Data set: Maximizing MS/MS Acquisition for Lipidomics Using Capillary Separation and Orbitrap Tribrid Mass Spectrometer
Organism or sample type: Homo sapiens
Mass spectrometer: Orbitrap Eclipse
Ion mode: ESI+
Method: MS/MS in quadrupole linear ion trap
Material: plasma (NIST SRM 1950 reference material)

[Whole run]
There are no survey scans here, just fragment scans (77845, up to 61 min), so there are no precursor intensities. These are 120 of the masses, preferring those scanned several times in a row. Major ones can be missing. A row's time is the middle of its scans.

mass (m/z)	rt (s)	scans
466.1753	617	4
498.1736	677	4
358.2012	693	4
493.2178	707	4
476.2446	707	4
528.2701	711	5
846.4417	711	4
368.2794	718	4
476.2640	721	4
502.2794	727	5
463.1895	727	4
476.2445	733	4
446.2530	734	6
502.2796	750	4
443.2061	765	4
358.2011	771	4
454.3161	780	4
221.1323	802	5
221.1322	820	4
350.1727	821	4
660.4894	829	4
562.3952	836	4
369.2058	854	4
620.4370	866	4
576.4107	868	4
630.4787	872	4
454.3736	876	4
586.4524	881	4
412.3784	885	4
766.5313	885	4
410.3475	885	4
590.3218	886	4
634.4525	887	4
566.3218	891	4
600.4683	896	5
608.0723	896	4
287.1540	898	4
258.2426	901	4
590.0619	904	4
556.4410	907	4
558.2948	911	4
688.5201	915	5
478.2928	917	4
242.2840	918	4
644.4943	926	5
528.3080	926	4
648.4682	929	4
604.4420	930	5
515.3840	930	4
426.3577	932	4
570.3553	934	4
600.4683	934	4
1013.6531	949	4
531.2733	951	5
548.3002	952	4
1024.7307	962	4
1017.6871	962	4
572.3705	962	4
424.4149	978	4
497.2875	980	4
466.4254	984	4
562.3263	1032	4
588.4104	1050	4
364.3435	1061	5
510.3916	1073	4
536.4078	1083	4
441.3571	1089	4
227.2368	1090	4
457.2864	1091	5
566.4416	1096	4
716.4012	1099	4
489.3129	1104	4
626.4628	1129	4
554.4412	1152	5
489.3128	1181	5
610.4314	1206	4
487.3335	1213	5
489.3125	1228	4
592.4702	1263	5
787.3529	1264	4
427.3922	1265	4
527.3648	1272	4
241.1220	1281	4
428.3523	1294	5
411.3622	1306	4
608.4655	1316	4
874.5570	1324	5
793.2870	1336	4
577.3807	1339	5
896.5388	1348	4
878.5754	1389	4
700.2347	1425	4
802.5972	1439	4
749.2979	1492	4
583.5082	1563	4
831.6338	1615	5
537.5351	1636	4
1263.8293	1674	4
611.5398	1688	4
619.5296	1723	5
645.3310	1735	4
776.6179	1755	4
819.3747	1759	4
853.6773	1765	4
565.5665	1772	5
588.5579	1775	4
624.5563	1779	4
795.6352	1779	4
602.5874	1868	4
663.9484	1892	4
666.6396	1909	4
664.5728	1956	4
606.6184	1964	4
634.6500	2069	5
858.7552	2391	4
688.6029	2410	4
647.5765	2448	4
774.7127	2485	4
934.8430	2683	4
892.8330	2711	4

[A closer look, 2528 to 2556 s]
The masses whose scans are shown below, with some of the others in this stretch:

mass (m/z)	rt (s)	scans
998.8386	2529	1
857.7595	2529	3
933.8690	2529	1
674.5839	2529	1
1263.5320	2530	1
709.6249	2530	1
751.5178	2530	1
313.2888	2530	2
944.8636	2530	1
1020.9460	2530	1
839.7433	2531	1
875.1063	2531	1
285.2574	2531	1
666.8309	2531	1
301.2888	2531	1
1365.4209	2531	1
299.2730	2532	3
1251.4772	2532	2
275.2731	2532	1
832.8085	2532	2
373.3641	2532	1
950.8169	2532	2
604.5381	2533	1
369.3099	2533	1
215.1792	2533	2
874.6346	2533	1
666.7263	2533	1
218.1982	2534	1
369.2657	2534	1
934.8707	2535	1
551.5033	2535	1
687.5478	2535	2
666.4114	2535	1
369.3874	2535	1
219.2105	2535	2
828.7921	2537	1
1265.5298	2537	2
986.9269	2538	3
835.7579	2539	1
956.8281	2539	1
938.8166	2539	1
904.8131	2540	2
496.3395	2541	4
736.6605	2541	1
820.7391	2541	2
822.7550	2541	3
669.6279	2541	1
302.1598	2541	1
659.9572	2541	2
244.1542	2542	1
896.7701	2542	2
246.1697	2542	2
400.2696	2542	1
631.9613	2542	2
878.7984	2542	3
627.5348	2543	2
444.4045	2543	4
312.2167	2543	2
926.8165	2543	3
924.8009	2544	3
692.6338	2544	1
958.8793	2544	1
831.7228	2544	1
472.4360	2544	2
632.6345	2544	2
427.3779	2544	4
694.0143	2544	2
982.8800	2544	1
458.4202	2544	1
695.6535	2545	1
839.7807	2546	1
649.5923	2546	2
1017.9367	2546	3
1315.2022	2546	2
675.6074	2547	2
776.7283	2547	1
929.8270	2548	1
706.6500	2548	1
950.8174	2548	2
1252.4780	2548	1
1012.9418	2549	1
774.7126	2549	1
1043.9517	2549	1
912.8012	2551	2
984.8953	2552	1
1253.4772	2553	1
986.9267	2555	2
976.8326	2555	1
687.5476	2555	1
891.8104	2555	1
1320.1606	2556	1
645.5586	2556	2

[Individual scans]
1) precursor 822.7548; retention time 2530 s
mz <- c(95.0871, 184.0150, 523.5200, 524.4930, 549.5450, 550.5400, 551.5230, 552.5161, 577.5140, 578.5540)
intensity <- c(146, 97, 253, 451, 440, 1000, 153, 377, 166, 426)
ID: Ion formula probably C51H100NO6+.

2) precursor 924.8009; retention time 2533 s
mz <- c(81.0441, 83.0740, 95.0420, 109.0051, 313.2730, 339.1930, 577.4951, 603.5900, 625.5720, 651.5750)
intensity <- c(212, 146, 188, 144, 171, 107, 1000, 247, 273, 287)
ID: Ion formula probably C59H106NO6+.

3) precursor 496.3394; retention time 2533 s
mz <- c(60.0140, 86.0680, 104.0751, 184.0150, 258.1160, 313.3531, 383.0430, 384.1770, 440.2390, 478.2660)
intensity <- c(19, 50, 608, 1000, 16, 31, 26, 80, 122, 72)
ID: Composition C24H51NO7P+; not identified further. Likely class: Glycerophospholipids. A better scan would help confirm this.
Annotated peaks:
- 184.0150 C7H7NO3P+

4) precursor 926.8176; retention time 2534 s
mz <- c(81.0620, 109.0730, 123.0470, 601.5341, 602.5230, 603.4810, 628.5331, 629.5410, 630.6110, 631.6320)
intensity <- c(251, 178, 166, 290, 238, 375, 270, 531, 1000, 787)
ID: Composition C59H108NO6+; not identified further.

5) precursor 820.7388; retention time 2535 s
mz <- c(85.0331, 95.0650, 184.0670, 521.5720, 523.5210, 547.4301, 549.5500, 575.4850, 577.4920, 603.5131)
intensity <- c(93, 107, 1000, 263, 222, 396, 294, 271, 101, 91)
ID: Ion formula probably C51H98NO6+. A better scan would help confirm this. Much of the strong signal is not assigned to this ion.

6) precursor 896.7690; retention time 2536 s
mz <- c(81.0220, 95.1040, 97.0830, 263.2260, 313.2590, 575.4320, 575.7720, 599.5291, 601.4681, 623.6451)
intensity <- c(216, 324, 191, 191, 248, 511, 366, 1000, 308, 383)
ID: Ion formula probably C57H102NO6+.

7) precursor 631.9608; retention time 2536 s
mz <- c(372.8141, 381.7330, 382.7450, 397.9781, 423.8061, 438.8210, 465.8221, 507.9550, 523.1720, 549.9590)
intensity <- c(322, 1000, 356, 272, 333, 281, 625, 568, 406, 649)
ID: Reads as inorganic or metal-containing ion.

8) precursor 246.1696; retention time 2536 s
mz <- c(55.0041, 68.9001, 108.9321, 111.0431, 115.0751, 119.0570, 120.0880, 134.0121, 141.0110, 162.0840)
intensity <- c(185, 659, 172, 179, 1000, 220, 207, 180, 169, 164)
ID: Ion formula probably C12H24NO4+. Much of the strong signal is not assigned to this ion.

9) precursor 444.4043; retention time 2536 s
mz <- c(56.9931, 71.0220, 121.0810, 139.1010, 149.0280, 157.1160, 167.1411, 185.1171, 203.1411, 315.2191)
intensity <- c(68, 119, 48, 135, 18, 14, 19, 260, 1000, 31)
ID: Ion formula probably C26H54NO4+. Another ion of the same compound would help confirm this.

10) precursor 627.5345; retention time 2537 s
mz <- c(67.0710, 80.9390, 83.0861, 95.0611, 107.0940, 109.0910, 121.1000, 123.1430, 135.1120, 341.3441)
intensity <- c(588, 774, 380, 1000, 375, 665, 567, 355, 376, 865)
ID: Ion formula probably C41H71O4+.

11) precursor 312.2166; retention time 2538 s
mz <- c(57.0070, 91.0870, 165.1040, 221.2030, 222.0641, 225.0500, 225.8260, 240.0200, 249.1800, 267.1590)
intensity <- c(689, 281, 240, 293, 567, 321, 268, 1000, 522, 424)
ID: Ion formula probably C17H30NO4+. Much of the strong signal is not assigned to this ion.

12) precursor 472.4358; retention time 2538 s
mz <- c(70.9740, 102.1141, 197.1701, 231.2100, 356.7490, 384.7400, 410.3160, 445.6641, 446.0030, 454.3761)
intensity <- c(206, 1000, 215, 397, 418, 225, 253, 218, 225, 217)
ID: Ion formula probably C28H58NO4+. Much of the strong signal is not assigned to this ion.

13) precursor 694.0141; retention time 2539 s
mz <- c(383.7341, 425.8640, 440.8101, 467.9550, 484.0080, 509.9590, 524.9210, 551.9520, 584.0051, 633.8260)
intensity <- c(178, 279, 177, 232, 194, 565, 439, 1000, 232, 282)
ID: Reads as inorganic or metal-containing ion.

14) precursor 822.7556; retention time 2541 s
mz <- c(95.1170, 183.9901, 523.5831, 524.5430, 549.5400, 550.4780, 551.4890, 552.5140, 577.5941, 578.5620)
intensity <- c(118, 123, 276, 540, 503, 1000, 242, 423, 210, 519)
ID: Ion formula probably C51H100NO6+.

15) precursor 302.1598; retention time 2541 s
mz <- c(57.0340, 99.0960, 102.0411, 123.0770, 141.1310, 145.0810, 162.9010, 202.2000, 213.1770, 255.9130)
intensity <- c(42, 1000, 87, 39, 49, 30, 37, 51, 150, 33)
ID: Composition C14H24NO6+; not identified further. A better scan would help confirm this. Much of the strong signal is not assigned to this ion.

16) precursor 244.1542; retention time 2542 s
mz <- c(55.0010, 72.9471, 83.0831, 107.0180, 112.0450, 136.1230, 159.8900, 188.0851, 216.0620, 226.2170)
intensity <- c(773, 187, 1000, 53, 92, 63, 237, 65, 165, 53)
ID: Ion formula probably C12H22NO4+. Much of the strong signal is not assigned to this ion.

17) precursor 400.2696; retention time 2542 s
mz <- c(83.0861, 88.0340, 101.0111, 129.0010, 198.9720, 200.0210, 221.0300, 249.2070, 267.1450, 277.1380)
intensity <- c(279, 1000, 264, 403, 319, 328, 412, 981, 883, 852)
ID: Ion formula probably C21H38NO6+. Much of the strong signal is not assigned to this ion.

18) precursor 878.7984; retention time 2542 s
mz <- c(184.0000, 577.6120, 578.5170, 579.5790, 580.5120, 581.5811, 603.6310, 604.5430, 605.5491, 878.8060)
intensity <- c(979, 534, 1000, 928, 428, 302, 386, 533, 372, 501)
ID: Unknown.

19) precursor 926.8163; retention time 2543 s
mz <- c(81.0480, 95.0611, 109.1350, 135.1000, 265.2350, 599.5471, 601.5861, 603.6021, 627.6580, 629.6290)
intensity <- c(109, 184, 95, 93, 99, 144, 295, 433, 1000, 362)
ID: Ion formula probably C59H108NO6+.

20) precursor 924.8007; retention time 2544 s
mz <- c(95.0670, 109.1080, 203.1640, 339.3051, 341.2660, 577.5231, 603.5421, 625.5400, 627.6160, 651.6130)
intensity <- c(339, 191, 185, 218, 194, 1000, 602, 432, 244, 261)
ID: Composition C59H106NO6+; not identified further.

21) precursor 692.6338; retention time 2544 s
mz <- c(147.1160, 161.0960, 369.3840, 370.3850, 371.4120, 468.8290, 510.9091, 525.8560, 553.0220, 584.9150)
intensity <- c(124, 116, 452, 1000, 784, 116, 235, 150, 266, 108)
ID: Ion formula probably C47H82NO2+. Much of the strong signal is not assigned to this ion.

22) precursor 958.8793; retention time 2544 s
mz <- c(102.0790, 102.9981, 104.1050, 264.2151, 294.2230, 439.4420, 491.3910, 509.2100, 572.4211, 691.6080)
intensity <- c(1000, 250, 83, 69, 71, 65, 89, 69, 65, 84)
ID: Ion formula probably C61H116NO6+. Much of the strong signal is not assigned to this ion.

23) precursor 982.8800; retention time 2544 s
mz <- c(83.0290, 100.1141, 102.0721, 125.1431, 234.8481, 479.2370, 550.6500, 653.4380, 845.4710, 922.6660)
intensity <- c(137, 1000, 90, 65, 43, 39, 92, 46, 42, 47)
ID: Ion formula probably C63H116NO6+. Much of the strong signal is not assigned to this ion.

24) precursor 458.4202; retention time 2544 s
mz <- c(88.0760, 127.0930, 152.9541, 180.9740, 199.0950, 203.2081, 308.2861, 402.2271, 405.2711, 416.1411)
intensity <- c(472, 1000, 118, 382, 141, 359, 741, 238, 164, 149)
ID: Ion formula probably C27H56NO4+. Much of the strong signal is not assigned to this ion.

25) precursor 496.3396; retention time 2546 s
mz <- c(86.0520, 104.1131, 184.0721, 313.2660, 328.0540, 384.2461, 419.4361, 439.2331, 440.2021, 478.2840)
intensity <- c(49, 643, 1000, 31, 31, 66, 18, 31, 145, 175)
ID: Composition C24H51NO7P+; not identified further.
Annotated peaks:
- 184.0721 C5H15NO4P+

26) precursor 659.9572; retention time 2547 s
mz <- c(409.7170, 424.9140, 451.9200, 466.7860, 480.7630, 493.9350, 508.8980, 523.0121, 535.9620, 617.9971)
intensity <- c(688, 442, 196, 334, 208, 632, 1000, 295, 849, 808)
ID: Reads as inorganic or metal-containing ion.

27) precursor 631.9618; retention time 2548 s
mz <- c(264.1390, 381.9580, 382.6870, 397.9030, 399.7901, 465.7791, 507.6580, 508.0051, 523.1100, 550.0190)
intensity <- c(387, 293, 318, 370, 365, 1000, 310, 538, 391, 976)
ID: Reads as inorganic or metal-containing ion.

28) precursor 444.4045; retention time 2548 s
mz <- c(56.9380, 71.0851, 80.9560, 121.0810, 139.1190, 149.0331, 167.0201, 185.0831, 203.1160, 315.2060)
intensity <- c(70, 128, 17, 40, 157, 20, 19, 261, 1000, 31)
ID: Composition C26H54NO4+; not identified further. A better scan would help confirm this.

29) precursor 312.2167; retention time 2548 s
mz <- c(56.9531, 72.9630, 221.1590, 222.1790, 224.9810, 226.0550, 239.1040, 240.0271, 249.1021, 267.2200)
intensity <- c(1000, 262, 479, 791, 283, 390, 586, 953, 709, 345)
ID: Ion formula probably C17H30NO4+. Much of the strong signal is not assigned to this ion.

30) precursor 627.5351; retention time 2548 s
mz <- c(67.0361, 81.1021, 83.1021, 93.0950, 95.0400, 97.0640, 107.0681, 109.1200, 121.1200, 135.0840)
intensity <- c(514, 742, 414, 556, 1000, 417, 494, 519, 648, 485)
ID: Ion formula probably C41H71O4+.

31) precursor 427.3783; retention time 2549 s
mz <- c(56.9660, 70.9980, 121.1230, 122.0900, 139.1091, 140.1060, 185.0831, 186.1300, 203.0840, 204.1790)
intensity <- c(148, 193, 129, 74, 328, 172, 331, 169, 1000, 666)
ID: Composition C26H51O4+; not identified further. A better scan would help confirm this. Much of the strong signal is not assigned to this ion.

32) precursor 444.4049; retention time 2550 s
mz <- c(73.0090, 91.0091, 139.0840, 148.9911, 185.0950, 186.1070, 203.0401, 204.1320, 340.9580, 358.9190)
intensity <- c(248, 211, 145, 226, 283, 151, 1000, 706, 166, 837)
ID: Ion formula probably C26H54NO4+. Much of the strong signal is not assigned to this ion.

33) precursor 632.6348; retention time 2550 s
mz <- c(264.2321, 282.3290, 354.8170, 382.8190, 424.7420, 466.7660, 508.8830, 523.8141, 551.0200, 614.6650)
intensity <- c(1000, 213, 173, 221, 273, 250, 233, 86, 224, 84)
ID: Ion formula probably C42H82NO2+.

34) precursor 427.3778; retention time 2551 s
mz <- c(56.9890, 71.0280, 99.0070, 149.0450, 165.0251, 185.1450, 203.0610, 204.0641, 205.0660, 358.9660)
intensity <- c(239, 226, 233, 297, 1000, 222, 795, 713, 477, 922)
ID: Composition C26H51O4+; not identified further. A better scan would help confirm this. Much of the strong signal is not assigned to this ion.

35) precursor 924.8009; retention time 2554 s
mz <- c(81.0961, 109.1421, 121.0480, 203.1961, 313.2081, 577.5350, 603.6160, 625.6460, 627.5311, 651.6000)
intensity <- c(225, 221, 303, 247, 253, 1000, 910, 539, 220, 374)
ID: Composition C59H106NO6+; not identified further.

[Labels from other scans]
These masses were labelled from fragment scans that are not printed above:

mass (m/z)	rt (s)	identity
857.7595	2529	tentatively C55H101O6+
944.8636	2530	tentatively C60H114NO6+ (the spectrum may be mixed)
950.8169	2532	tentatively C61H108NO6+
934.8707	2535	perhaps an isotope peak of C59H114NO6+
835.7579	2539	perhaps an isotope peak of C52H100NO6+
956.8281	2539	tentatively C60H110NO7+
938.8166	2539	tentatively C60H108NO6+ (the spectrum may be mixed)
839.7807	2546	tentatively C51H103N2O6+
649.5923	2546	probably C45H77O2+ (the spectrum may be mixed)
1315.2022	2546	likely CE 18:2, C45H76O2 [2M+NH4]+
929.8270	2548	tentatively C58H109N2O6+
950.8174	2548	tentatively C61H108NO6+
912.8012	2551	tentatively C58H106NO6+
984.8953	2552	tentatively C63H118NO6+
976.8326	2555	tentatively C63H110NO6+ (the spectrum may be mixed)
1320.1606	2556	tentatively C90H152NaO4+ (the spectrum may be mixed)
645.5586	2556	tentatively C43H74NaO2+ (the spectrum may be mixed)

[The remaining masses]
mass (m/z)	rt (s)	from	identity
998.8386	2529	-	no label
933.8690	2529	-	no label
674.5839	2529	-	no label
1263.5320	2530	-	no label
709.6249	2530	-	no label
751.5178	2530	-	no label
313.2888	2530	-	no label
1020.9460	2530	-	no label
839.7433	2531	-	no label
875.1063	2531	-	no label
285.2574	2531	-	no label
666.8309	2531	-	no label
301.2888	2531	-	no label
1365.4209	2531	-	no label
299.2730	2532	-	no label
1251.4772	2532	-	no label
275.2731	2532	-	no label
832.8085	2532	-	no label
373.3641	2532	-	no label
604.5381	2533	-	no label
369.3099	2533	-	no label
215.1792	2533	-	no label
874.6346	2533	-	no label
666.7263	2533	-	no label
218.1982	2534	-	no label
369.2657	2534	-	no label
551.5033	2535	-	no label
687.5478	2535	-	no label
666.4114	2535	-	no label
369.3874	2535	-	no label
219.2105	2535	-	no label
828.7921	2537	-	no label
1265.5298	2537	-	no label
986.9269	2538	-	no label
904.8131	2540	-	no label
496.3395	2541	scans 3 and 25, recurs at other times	probably C24H51NO7P+ (perhaps background, or a peak's tail)
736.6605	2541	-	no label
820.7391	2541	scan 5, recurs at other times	tentatively C51H98NO6+ (the spectrum may be mixed) (perhaps background, or a peak's tail)
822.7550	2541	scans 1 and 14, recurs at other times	tentatively C51H100NO6+ (perhaps background, or a peak's tail)
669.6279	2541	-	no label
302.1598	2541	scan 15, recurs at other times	probably C14H24NO6+ (the spectrum may be mixed) (perhaps background, or a peak's tail)
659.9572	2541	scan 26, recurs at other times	probably an inorganic or metal-containing ion (perhaps background, or a peak's tail)
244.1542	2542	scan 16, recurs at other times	tentatively C12H22NO4+ (the spectrum may be mixed) (perhaps background, or a peak's tail)
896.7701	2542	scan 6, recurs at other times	tentatively C57H102NO6+ (perhaps background, or a peak's tail)
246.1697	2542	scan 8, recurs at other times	tentatively C12H24NO4+ (the spectrum may be mixed) (perhaps background, or a peak's tail)
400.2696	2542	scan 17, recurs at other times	tentatively C21H38NO6+ (the spectrum may be mixed) (perhaps background, or a peak's tail)
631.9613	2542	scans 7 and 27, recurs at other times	probably an inorganic or metal-containing ion (perhaps background, or a peak's tail)
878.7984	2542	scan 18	no label
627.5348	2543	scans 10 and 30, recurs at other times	tentatively C41H71O4+ (perhaps background, or a peak's tail)
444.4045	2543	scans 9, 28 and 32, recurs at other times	tentatively C26H54NO4+ (perhaps background, or a peak's tail)
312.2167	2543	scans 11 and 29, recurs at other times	tentatively C17H30NO4+ (the spectrum may be mixed) (perhaps background, or a peak's tail)
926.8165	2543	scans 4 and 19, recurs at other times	probably C59H108NO6+ (perhaps background, or a peak's tail)
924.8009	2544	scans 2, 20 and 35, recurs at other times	tentatively C59H106NO6+ (perhaps background, or a peak's tail)
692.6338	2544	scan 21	tentatively C47H82NO2+ (the spectrum may be mixed)
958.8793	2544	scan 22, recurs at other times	tentatively C61H116NO6+ (the spectrum may be mixed) (perhaps background, or a peak's tail)
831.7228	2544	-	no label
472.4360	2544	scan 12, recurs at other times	tentatively C28H58NO4+ (the spectrum may be mixed) (perhaps background, or a peak's tail)
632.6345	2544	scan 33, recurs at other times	tentatively C42H82NO2+ (perhaps background, or a peak's tail)
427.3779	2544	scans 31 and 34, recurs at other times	probably C26H51O4+ (the spectrum may be mixed) (perhaps background, or a peak's tail)
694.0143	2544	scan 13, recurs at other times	probably an inorganic or metal-containing ion (perhaps background, or a peak's tail)
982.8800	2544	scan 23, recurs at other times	tentatively C63H116NO6+ (the spectrum may be mixed) (perhaps background, or a peak's tail)
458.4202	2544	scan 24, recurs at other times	tentatively C27H56NO4+ (the spectrum may be mixed) (perhaps background, or a peak's tail)
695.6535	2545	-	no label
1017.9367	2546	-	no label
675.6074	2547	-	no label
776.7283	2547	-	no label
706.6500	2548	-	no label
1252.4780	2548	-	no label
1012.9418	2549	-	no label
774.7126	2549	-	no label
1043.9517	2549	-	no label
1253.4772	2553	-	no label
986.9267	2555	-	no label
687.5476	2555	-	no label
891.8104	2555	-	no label